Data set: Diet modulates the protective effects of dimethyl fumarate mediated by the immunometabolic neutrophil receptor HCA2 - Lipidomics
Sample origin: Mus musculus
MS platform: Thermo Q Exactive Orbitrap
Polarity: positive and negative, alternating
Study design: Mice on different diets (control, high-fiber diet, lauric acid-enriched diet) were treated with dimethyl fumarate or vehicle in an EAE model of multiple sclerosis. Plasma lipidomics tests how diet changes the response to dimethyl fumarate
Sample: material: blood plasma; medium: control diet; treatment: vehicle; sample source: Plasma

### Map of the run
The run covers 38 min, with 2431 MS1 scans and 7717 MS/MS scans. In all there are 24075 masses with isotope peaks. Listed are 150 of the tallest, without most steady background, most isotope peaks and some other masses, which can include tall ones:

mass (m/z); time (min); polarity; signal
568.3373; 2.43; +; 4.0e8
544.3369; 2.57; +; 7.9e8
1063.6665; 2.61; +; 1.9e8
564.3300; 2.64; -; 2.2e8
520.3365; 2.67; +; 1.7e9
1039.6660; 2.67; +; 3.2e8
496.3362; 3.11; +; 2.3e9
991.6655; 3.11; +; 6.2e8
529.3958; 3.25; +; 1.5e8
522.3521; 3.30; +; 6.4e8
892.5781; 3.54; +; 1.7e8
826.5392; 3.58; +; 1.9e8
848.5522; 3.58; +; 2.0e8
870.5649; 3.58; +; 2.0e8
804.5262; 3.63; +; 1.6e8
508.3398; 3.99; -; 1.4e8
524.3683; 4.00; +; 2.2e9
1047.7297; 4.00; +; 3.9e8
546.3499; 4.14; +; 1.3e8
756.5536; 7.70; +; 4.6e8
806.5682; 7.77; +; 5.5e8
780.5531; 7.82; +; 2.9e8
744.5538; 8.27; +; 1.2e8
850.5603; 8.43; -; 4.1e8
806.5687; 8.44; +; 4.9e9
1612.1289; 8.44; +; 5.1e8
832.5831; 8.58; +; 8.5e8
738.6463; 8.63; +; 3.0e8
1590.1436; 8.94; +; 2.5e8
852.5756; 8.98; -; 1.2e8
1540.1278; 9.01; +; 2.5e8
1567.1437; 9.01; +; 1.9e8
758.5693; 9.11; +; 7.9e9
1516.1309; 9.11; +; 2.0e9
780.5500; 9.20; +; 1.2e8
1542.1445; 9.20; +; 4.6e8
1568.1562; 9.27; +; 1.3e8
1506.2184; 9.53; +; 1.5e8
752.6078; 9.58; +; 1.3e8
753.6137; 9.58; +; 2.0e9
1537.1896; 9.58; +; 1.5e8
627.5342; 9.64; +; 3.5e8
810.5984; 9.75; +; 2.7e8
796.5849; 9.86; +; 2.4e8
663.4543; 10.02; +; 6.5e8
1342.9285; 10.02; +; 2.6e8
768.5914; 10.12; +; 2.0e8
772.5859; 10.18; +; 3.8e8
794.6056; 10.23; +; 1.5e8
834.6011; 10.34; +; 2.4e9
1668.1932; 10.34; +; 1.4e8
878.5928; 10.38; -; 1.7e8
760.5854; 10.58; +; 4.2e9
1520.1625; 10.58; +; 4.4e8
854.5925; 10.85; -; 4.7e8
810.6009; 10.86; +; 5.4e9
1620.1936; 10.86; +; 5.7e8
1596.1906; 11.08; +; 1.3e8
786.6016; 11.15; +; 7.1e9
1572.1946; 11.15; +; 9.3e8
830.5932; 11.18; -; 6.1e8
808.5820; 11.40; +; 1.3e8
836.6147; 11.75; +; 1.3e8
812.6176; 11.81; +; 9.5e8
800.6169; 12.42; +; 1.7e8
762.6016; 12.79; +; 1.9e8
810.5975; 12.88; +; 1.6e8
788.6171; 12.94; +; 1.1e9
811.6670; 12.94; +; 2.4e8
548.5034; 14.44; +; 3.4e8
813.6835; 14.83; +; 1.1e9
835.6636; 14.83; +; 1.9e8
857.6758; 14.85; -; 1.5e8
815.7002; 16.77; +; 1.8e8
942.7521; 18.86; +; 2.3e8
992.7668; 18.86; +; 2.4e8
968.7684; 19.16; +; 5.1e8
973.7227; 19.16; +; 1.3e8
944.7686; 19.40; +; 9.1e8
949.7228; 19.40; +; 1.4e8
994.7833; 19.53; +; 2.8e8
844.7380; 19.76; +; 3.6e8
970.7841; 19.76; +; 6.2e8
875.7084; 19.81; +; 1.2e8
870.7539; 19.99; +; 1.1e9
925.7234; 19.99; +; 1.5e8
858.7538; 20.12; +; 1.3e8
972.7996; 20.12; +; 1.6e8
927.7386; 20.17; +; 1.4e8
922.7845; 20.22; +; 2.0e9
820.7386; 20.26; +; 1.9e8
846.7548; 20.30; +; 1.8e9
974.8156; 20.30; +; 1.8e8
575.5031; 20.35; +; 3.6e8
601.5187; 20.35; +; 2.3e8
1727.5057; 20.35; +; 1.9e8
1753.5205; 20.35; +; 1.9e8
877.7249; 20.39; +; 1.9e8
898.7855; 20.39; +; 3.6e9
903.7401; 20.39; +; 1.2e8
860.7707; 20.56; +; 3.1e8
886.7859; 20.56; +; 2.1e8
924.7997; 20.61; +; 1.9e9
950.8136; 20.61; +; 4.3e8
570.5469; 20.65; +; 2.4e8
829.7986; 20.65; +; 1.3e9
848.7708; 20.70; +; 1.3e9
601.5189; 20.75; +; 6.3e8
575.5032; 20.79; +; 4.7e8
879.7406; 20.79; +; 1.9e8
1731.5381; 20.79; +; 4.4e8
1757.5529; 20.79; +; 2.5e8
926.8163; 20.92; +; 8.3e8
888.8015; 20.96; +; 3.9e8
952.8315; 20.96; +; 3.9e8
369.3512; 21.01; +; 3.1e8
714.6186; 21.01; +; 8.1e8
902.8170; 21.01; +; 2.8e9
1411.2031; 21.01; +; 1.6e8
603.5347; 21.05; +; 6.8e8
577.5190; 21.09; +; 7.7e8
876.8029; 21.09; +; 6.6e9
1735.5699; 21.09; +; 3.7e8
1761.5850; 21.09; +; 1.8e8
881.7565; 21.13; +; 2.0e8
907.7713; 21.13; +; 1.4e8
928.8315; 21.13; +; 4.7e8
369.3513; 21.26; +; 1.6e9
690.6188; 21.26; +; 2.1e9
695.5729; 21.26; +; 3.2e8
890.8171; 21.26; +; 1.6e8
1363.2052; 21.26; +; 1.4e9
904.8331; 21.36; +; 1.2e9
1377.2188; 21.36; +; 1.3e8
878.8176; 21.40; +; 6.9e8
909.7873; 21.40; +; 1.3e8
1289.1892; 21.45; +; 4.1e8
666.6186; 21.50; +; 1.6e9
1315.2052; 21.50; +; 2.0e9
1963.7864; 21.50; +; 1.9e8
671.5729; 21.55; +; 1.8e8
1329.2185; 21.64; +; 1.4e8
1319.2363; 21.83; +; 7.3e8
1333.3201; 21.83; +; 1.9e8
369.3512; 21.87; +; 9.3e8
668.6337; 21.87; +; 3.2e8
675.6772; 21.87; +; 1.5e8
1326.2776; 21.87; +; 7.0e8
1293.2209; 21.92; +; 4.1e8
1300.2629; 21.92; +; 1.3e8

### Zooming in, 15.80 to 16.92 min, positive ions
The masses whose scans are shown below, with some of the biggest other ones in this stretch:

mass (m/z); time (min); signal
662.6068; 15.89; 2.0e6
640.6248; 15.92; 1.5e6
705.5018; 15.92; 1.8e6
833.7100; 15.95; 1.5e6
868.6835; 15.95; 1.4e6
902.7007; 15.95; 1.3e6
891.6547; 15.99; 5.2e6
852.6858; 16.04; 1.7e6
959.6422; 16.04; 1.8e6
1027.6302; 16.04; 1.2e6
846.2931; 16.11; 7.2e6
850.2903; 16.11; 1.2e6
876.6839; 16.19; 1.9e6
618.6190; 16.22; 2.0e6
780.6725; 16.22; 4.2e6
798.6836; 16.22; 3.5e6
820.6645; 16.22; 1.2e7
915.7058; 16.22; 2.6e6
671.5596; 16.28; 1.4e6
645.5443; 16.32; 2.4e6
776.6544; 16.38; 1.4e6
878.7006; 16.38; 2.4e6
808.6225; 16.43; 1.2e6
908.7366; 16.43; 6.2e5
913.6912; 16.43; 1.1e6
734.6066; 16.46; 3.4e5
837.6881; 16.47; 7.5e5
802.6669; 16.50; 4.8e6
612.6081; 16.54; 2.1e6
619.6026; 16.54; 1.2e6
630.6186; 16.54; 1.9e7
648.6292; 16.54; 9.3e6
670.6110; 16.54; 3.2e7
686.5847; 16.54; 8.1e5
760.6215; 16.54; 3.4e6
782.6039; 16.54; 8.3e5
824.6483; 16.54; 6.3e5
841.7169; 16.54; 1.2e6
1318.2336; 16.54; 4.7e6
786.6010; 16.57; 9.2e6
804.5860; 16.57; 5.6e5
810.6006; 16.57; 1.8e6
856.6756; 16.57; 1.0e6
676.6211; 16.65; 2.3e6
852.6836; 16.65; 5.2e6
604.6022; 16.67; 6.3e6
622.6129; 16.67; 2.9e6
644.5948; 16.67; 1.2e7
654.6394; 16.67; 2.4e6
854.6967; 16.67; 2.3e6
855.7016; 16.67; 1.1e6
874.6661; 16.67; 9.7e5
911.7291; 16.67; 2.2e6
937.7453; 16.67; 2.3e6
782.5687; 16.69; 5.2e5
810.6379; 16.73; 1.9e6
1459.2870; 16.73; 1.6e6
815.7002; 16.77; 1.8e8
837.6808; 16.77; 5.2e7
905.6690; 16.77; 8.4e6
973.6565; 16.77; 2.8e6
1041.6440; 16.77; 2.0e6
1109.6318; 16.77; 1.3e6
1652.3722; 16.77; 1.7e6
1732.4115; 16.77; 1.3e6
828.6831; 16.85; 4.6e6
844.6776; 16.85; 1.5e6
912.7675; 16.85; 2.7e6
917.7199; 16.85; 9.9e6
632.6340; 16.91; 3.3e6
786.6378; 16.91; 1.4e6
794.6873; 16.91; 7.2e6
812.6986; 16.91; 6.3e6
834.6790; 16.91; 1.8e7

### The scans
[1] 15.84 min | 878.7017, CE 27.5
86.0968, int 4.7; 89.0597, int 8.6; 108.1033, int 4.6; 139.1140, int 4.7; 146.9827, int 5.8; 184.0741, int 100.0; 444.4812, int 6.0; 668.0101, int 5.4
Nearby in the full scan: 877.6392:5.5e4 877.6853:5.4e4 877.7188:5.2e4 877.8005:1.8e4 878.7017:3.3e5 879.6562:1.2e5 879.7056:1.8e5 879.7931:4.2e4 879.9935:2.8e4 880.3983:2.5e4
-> Ion C52H97NO7P+, likely [M+H]+ of C52H96NO7P; structure open. Class: Glycerophospholipids.
Peak formulas, by exact mass: m/z 86.0968 C5H12N+; m/z 184.0741 C5H15NO4P+

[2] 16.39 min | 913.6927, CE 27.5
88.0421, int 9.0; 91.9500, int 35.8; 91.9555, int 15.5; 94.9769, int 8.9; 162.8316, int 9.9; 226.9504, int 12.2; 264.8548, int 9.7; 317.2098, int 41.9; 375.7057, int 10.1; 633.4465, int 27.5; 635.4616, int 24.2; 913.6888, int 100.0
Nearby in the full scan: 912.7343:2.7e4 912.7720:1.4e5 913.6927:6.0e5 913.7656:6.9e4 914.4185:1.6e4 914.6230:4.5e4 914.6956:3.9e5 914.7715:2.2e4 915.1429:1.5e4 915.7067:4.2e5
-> Best ion formula, uncertain: C57H94NaO7+.

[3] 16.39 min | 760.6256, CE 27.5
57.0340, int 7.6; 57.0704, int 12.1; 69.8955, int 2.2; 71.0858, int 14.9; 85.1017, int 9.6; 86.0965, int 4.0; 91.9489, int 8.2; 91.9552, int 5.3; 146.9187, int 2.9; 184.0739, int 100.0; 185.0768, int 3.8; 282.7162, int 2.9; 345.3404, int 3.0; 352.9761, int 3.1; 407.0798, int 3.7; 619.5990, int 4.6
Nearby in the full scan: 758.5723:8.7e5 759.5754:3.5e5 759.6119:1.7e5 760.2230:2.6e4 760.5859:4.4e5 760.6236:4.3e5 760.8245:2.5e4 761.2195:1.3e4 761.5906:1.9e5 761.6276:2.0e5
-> [M+H]+ of PE O-38:1, C43H86NO7P.
Peak formulas, by exact mass: m/z 57.0340 C3H5O+; m/z 57.0704 C4H9+; m/z 71.0858 C5H11+; m/z 85.1017 C6H13+; m/z 184.0739 C5H15NO4P+

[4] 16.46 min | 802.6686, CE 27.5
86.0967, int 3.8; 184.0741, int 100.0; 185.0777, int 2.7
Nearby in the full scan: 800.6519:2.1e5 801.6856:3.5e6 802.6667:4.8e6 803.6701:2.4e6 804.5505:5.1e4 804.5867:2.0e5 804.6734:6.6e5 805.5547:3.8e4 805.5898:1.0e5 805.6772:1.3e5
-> Probably PC O-38:1, C46H92NO7P, as [M+H]+. This scan alone may not settle the call.
Peak formulas, by exact mass: m/z 184.0741 C5H15NO4P+

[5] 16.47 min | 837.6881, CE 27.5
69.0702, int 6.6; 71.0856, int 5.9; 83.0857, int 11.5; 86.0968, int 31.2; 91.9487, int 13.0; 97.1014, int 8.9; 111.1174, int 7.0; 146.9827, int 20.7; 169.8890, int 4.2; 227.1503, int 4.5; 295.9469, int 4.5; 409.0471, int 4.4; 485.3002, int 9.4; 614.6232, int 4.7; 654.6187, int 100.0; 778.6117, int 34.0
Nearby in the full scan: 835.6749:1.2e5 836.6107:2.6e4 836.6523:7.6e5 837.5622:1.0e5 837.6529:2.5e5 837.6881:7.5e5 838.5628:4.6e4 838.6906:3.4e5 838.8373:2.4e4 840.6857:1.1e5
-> Probably SM 42:1;O2, C47H95N2O6P, as [M+Na]+.
Peak formulas, by exact mass: m/z 69.0702 C5H9+; m/z 71.0856 C5H11+; m/z 83.0857 C6H11+; m/z 86.0968 C5H12N+; m/z 97.1014 C7H13+; m/z 111.1174 C8H15+; m/z 146.9827 C2H5NaO4P+; m/z 485.3002 C24H47NaO6P+; m/z 778.6117 C44H86NNaO6P+ (loss of C3H9N)

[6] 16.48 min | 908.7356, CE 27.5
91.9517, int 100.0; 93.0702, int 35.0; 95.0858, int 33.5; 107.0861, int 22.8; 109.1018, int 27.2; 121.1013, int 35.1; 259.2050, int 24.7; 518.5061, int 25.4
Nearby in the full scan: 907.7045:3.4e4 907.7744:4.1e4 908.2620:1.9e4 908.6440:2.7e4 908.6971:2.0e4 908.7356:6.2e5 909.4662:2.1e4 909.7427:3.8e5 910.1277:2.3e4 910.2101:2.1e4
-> Best ion formula, uncertain: C57H98NO7+.
Peak formulas, by exact mass: m/z 93.0702 C7H9+; m/z 95.0858 C7H11+; m/z 107.0861 C8H11+; m/z 109.1018 C8H13+; m/z 121.1013 C9H13+; m/z 259.2050 C18H27O+
Possible structures for C57H94O7 [M+NH4]+ (probability): CCC=CCC=CCC=CCC=CCCCCCCCCCCC(=O)OCC1OC(OC2CCC3(C)C(=CCC4C3CCC3(C)C(C(C)CCCC(C)C)CCC43)C2)C(O)C(O)C1O 0.16; CCC=CCC=CCC=CCC=CCCCCCCCCC(=O)OCC1OC(OC2CCC3(C)C(=CCC4C3CCC3(C)C(C(C)CCC(CC)C(C)C)CCC43)C2)C(O)C(O)C1O 0.06; not listed 0.78

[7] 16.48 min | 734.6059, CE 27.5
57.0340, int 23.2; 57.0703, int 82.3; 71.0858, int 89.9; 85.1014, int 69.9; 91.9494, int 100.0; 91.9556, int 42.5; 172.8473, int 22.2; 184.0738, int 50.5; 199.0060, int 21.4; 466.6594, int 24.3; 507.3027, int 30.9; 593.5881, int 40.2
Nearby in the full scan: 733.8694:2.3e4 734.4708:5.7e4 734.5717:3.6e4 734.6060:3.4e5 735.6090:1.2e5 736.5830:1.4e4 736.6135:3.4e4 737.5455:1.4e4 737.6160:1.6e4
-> Best ion formula, uncertain: C41H85NO7P+. Class: Glycerophospholipids.
Peak formulas, by exact mass: m/z 57.0340 C3H5O+; m/z 57.0703 C4H9+; m/z 71.0858 C5H11+; m/z 85.1014 C6H13+; m/z 184.0738 C5H15NO4P+; m/z 593.5881 C39H77O3+

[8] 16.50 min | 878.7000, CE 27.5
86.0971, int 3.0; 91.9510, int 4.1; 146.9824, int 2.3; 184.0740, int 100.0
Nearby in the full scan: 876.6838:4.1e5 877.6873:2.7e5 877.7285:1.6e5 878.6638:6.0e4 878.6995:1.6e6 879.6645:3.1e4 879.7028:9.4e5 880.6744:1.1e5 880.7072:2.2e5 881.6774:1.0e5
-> Ion C52H97NO7P+, likely [M+H]+ of C52H96NO7P; structure open.
Peak formulas, by exact mass: m/z 184.0740 C5H15NO4P+

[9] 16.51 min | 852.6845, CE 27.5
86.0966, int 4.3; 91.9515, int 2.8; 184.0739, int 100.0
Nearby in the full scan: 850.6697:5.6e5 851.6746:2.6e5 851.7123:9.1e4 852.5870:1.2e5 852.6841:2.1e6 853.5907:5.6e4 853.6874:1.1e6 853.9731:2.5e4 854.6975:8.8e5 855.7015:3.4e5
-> ether phosphatidylcholine; PC O-42:4; C50H94NO7P; [M+H]+.
Peak formulas, by exact mass: m/z 86.0966 C5H12N+; m/z 184.0739 C5H15NO4P+

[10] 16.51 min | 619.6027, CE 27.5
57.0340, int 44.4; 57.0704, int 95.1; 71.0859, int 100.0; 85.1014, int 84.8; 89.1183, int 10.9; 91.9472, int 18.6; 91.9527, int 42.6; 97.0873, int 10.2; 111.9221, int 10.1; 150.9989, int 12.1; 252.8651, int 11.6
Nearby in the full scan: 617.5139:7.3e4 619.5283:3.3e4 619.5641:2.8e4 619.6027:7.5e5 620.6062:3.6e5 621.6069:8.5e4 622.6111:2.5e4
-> Ranked ion formulas (unconfirmed): C41H79O3+, score 0.72. If right, neutral C41H78O3, [M+H]+. Assuming C41H79O3+: peaks explained: 85.1014 C6H13+, 71.0859 C5H11+, 57.0704 C4H9+, 57.0340 C3H5O+.

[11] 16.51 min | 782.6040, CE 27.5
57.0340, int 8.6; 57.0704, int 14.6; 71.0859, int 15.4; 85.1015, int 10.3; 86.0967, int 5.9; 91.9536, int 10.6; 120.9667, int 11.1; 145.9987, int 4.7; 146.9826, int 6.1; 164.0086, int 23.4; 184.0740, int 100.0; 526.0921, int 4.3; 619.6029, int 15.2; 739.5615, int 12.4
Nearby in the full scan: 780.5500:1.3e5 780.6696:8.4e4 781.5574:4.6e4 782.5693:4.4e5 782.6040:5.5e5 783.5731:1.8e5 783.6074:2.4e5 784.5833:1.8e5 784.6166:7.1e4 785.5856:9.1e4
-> Appears at about the same time as scan 3, and together they fit one molecule, C43H86NO7P, as [M+H]+ there and [M+Na]+ here. That would make the ion C43H86NNaO7P+.
Peak formulas, by exact mass: m/z 57.0340 C3H5O+; m/z 57.0704 C4H9+; m/z 71.0859 C5H11+; m/z 85.1015 C6H13+; m/z 86.0967 C5H12N+; m/z 145.9987 C2H6NNaO3P+; m/z 146.9826 C2H5NaO4P+; m/z 164.0086 C2H8NNaO4P+; m/z 739.5615 C41H81NaO7P+ (loss of C2H5N)

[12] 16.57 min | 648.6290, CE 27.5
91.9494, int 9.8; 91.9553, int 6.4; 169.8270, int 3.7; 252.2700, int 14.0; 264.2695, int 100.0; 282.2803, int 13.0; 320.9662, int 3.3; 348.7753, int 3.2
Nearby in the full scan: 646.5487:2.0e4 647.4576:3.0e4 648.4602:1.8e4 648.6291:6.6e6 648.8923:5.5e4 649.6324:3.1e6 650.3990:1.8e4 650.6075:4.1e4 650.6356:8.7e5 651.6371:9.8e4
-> [M+H]+ of Cer 18:1;O2/24:1, C42H81NO3 (rule-based lipid annotation). Double-bond positions are not determined.
Peak formulas, by exact mass: m/z 252.2700 C17H34N+; m/z 264.2695 C18H34N+; m/z 282.2803 C18H36NO+

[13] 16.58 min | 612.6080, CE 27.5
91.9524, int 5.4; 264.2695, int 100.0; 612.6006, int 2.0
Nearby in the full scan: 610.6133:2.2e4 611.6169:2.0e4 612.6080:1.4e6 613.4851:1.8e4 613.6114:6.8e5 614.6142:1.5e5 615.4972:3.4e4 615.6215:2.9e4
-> Best ion formula, uncertain: C42H78NO+.
Peak formulas, by exact mass: m/z 264.2695 C18H34N+

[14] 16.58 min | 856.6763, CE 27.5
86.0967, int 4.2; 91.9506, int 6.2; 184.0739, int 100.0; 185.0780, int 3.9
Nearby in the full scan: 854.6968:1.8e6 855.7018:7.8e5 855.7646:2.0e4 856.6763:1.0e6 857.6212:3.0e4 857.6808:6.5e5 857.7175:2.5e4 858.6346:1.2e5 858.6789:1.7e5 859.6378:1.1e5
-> Best ion formula, uncertain: C49H95NO8P+.
Peak formulas, by exact mass: m/z 86.0967 C5H12N+; m/z 184.0739 C5H15NO4P+

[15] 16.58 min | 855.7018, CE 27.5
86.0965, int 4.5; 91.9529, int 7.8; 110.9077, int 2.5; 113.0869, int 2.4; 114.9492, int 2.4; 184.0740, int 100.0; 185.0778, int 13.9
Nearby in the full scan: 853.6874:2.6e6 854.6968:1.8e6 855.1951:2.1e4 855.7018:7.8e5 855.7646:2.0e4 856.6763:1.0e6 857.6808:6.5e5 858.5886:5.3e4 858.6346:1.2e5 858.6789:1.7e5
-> Probably PC O-42:3, C50H96NO7P, as [M+H]+. The selected precursor is its M+1 isotope peak.

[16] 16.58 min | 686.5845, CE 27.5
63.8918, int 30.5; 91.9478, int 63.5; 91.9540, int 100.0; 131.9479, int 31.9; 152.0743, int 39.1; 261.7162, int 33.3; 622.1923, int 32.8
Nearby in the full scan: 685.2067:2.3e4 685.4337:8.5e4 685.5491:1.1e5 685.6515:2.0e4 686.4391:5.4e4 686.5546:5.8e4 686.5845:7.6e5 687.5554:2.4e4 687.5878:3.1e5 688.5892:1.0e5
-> Appears at about the same time as scan 12, and the two masses fit one molecule, C42H81NO3, as [M+H]+ there and [M+K]+ here. The ion is then C42H81KNO3+.

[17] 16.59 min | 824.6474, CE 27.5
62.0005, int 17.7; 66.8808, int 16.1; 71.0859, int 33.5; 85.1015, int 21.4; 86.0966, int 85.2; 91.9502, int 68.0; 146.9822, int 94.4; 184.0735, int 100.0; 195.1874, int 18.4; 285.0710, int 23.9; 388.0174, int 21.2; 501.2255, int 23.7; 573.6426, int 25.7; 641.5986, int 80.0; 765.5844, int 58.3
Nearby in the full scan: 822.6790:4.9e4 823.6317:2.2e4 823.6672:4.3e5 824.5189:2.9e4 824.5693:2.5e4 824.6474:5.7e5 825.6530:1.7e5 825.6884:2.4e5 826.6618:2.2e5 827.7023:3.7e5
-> Appears at about the same time as scan 4, and together they fit one molecule, C46H92NO7P, as [M+H]+ there and [M+Na]+ here. The ion is then C46H92NNaO7P+.
Peak formulas, by exact mass: m/z 62.0005 C2HNNa+; m/z 71.0859 C5H11+; m/z 85.1015 C6H13+; m/z 86.0966 C5H12N+; m/z 146.9822 C2H5NaO4P+; m/z 765.5844 C43H83NaO7P+ (loss of C3H9N)

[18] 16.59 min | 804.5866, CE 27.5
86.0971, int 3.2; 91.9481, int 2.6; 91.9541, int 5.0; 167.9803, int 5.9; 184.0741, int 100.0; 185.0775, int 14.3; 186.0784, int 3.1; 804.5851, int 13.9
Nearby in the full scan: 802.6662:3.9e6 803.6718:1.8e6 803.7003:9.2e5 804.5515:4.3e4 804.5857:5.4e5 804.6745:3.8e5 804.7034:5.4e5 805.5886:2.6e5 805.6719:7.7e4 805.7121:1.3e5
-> This mass peaks at the same time as that of scan 3, and the two masses fit one molecule, C43H86NO7P, as [M+H]+ there and [M+2Na-H]+ here. From this scan alone: Ion C47H83NO7P+, likely [M+H]+ of C47H82NO7P; structure open. Class: Glycerophospholipids. This scan alone may not settle the call. The spectrum may be mixed.
Peak formulas, by exact mass: m/z 184.0741 C5H15NO4P+; m/z 804.5851 C47H83NO7P+ precursor

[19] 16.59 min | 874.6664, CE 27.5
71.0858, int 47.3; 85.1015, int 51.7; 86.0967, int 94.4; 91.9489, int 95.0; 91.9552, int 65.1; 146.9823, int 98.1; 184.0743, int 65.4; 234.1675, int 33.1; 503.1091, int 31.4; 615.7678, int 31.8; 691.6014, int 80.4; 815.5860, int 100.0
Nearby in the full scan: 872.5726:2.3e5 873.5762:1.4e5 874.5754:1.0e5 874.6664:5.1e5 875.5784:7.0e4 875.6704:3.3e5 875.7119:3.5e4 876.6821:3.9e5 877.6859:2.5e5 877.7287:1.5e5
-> Appears at about the same time as scan 9, and together they fit one molecule, C50H94NO7P, as [M+H]+ there and [M+Na]+ here. The ion is then C50H94NNaO7P+.
Peak formulas, by exact mass: m/z 71.0858 C5H11+; m/z 85.1015 C6H13+; m/z 86.0967 C5H12N+; m/z 146.9823 C2H5NaO4P+

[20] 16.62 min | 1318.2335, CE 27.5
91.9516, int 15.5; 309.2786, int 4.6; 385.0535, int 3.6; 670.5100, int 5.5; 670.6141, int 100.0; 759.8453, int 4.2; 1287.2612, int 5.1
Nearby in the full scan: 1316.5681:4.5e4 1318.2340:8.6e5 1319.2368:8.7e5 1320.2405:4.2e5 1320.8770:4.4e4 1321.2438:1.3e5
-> Comes out with scan 12, and together they fit one molecule, C42H81NO3, as [M+H]+ there and [2M+Na]+ here. That would make the ion C84H162N2NaO6+.

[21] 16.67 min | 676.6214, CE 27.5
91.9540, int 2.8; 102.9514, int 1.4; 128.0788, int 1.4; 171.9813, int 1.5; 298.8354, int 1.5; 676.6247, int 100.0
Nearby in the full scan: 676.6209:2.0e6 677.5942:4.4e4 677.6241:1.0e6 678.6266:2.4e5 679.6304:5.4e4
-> Composition C41H83NNaO4+; not identified further. This ion alone may not settle the call.

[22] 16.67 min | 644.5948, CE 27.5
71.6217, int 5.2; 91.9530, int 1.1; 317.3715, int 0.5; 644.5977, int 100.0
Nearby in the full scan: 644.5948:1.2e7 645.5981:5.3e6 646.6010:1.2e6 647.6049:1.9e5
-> Best ion formula, uncertain: C40H79NNaO3+. This ion alone may not settle the call.

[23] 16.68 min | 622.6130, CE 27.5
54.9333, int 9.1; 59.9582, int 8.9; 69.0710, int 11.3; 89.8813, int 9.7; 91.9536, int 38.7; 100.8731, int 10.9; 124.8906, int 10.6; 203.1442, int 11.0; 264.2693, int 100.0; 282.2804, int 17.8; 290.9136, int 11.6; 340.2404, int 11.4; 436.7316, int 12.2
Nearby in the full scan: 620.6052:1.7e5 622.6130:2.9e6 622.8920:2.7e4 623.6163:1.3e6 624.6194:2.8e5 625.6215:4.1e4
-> Level 3: Cer 18:1;O2/22:0 | C40H79NO3 | [M+H]+.
Peak formulas, by exact mass: m/z 69.0710 C5H9+; m/z 203.1442 C14H19O+; m/z 264.2693 C18H34N+; m/z 282.2804 C18H36NO+

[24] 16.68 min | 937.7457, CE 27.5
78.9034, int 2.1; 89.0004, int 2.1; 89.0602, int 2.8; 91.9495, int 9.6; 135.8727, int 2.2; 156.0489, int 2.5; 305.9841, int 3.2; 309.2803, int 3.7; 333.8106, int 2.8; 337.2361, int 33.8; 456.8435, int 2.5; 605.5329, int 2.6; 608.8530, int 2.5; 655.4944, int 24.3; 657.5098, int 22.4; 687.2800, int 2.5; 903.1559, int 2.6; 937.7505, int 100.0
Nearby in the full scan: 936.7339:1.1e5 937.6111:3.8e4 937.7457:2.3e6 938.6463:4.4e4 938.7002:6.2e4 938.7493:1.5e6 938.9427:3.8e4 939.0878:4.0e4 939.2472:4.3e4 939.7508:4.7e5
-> Best ion formula, uncertain: C57H102NaO8+.
Peak formulas, by exact mass: m/z 89.0004 C4H2NaO+; m/z 309.2803 C20H37O2+; m/z 937.7505 C57H102NaO8+ precursor

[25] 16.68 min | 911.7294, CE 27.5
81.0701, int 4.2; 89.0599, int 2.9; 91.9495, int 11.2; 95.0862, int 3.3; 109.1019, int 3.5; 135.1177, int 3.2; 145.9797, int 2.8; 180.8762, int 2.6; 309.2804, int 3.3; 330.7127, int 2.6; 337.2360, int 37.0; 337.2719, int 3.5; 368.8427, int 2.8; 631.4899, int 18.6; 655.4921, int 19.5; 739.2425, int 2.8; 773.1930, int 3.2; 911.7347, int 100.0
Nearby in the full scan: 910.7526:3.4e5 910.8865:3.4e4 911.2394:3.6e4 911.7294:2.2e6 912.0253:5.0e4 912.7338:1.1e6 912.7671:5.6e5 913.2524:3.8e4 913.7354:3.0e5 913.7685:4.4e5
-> Best ion formula, uncertain: C55H100NaO8+.
Peak formulas, by exact mass: m/z 81.0701 C6H9+; m/z 95.0862 C7H11+; m/z 109.1019 C8H13+; m/z 135.1177 C10H15+; m/z 309.2804 C20H37O2+; m/z 337.2719 C19H38NaO3+; m/z 631.4899 C37H68NaO6+; m/z 655.4921 C39H68NaO6+; m/z 911.7347 C55H100NaO8+ precursor

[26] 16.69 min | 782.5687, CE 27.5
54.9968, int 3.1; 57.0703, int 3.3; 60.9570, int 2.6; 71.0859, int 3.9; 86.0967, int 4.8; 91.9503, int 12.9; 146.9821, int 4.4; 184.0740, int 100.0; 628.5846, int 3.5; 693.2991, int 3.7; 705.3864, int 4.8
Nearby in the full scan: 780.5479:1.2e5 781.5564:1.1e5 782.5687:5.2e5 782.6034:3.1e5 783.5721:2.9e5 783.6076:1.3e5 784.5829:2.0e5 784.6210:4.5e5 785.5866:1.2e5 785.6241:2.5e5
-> Probably PC 36:4, C44H80NO8P, as [M+H]+.
Peak formulas, by exact mass: m/z 86.0967 C5H12N+; m/z 184.0740 C5H15NO4P+

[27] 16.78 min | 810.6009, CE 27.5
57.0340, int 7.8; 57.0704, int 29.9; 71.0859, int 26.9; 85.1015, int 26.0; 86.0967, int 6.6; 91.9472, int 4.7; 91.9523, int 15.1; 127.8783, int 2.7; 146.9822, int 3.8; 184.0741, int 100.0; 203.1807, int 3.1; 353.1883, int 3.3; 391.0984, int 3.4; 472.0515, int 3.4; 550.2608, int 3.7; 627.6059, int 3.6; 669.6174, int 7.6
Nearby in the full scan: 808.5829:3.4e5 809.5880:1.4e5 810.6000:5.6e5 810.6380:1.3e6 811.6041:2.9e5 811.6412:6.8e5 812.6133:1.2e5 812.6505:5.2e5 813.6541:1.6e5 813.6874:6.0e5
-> Best ion formula, uncertain: C44H86NNaO8P+. Class: Glycerophospholipids. This ion alone may not settle the call. The spectrum may be mixed.
Peak formulas, by exact mass: m/z 57.0340 C3H5O+; m/z 57.0704 C4H9+; m/z 71.0859 C5H11+; m/z 85.1015 C6H13+; m/z 86.0967 C5H12N+; m/z 669.6174 C43H82NaO3+

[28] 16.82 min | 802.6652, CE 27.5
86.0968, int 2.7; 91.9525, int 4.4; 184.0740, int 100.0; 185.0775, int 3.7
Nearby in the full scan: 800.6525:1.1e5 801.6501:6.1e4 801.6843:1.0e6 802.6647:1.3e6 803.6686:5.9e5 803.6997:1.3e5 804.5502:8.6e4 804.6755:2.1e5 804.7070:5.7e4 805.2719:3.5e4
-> ether phosphatidylcholine; PC O-38:1; C46H92NO7P; [M+H]+. Only the total of carbons and double bonds is known.
Peak formulas, by exact mass: m/z 184.0740 C5H15NO4P+

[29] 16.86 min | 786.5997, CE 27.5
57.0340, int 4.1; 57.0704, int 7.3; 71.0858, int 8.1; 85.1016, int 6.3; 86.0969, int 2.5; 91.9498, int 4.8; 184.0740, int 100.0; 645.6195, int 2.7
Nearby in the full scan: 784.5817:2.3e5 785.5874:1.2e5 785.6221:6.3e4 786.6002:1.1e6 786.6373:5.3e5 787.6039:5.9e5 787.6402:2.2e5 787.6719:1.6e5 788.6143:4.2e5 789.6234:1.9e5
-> Level 3: PC 36:2 | C44H84NO8P | [M+H]+.
Peak formulas, by exact mass: m/z 57.0340 C3H5O+; m/z 57.0704 C4H9+; m/z 71.0858 C5H11+; m/z 85.1016 C6H13+; m/z 184.0740 C5H15NO4P+

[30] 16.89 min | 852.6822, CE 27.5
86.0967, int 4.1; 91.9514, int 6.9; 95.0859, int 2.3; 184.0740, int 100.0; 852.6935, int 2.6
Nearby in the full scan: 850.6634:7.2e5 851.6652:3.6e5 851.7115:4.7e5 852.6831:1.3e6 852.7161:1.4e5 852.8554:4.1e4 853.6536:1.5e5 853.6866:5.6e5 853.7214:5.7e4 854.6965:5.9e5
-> ether phosphatidylcholine; PC O-42:4; C50H94NO7P; [M+H]+.
Peak formulas, by exact mass: m/z 86.0967 C5H12N+; m/z 184.0740 C5H15NO4P+; m/z 852.6935 C50H95NO7P+ precursor

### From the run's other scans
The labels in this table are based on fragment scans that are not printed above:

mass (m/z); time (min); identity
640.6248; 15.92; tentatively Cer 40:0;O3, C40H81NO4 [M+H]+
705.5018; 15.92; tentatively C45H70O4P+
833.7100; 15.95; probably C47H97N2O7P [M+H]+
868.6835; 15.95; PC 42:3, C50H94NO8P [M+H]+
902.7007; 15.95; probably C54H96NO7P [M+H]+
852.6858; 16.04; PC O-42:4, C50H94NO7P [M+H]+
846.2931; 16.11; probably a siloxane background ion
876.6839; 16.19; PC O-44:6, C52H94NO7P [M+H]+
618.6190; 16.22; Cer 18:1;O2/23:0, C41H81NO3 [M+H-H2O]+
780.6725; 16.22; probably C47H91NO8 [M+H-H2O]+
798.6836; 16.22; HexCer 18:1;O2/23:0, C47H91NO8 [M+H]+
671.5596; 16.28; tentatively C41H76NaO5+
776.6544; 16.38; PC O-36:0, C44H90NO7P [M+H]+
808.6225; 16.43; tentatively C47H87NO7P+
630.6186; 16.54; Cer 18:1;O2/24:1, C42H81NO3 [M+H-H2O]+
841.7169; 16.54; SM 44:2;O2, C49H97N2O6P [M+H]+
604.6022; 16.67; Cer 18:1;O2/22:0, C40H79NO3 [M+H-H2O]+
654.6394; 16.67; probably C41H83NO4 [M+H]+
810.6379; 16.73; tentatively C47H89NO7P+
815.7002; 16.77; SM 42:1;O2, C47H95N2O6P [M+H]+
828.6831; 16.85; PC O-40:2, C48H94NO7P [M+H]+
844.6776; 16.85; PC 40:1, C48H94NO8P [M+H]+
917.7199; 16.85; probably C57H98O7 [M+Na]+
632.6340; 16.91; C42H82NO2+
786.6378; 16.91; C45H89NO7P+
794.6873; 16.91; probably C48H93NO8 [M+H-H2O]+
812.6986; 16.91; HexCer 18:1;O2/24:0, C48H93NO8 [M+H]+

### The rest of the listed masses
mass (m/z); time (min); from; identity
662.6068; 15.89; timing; probably [M+Na]+ of the molecule that gives 640.6248 (tentatively Cer 40:0;O3)
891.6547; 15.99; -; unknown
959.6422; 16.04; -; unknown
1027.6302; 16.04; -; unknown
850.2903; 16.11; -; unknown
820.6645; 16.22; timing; probably [M+Na]+ of the molecule that gives 798.6836 (HexCer 18:1;O2/23:0)
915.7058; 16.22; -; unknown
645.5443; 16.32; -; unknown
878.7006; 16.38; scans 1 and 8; probably C52H96NO7P [M+H]+
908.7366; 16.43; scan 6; tentatively C57H98NO7+
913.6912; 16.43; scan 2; tentatively C57H94NaO7+
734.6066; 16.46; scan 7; tentatively C41H85NO7P+
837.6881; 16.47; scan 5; likely SM 42:1;O2, C47H95N2O6P [M+Na]+
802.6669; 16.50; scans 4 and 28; likely PC O-38:1, C46H92NO7P [M+H]+
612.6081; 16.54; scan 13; tentatively C42H78NO+
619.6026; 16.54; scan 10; unknown
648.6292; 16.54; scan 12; Cer 18:1;O2/24:1, C42H81NO3 [M+H]+
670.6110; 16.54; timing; probably [M+Na]+ of the molecule that gives 648.6292 (Cer 18:1;O2/24:1)
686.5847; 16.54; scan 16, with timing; probably [M+K]+ of the molecule that gives 648.6292 (Cer 18:1;O2/24:1)
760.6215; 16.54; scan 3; PE O-38:1, C43H86NO7P [M+H]+
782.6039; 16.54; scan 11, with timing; probably [M+Na]+ of the molecule that gives 760.6215 (PE O-38:1)
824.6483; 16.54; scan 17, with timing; probably [M+Na]+ of the molecule that gives 802.6669 (likely PC O-38:1)
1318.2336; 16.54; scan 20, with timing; probably [2M+Na]+ of the molecule that gives 648.6292 (Cer 18:1;O2/24:1)
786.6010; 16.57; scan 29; PC 36:2, C44H84NO8P [M+H]+
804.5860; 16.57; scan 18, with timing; probably C47H82NO7P [M+H]+ (the spectrum may be mixed), though it may just be [M+2Na-H]+ of the molecule that gives 760.6215 (PE O-38:1)
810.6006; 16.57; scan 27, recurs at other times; tentatively C44H86NNaO8P+ (the spectrum may be mixed) (perhaps background, or a peak's tail)
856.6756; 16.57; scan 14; tentatively C49H95NO8P+
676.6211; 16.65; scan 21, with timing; probably [M+Na]+ of the molecule that gives 654.6394 (C41H83NO4)
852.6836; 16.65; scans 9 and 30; PC O-42:4, C50H94NO7P [M+H]+
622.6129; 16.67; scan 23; Cer 18:1;O2/22:0, C40H79NO3 [M+H]+
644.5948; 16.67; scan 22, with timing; probably [M+Na]+ of the molecule that gives 622.6129 (Cer 18:1;O2/22:0)
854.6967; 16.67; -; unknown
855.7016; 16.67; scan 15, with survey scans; probably an isotope peak of 854.6967
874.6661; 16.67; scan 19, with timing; probably [M+Na]+ of the molecule that gives 852.6836 (PC O-42:4)
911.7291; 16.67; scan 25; tentatively C55H100NaO8+
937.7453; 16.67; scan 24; tentatively C57H102NaO8+
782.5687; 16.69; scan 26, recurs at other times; likely PC 36:4, C44H80NO8P [M+H]+ (perhaps background, or a peak's tail)
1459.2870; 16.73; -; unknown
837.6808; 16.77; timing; probably [M+Na]+ of the molecule that gives 815.7002 (SM 42:1;O2)
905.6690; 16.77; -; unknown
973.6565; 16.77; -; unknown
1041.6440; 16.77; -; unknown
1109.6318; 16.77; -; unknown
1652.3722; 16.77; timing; probably [2M+Na]+ of the molecule that gives 815.7002 (SM 42:1;O2)
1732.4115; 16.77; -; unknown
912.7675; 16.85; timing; probably [M+NH4]+ of the molecule that gives 917.7199 (C57H98O7)
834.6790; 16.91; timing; probably [M+Na]+ of the molecule that gives 812.6986 (HexCer 18:1;O2/24:0)

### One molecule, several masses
- At 15.92 min, 2 masses probably come from one molecule, tentatively Cer 40:0;O3 (C40H81NO4): 640.6248 [M+H]+ and 662.6068 [M+Na]+.
- At 16.22 min, 2 masses probably come from one molecule, HexCer 18:1;O2/23:0 (C47H91NO8): 798.6836 [M+H]+ and 820.6645 [M+Na]+.
- At 16.50 min, 2 masses probably come from one molecule, likely PC O-38:1 (C46H92NO7P): 802.6669 [M+H]+ and 824.6483 [M+Na]+.
- At 16.54 min, 4 masses probably come from one molecule, Cer 18:1;O2/24:1 (C42H81NO3): 648.6292 [M+H]+, 670.6110 [M+Na]+, 686.5847 [M+K]+ and 1318.2336 [2M+Na]+.
- At 16.54 min, 2 masses probably come from one molecule, PE O-38:1 (C43H86NO7P): 760.6215 [M+H]+ and 782.6039 [M+Na]+.
- At 16.65 min, 2 masses probably come from one molecule, PC O-42:4 (C50H94NO7P): 852.6836 [M+H]+ and 874.6661 [M+Na]+.
- At 16.67 min, 2 masses probably come from one molecule, Cer 18:1;O2/22:0 (C40H79NO3): 622.6129 [M+H]+ and 644.5948 [M+Na]+.
- At 16.67 min, 2 masses probably come from one molecule, C41H83NO4: 654.6394 [M+H]+ and 676.6211 [M+Na]+.
- At 16.77 min, 3 masses probably come from one molecule, SM 42:1;O2 (C47H95N2O6P): 815.7002 [M+H]+, 837.6808 [M+Na]+ and 1652.3722 [2M+Na]+.
- At 16.85 min, 2 masses probably come from one molecule, C57H98O7: 917.7199 [M+Na]+ and 912.7675 [M+NH4]+.
- At 16.91 min, 2 masses probably come from one molecule, HexCer 18:1;O2/24:0 (C48H93NO8): 812.6986 [M+H]+ and 834.6790 [M+Na]+.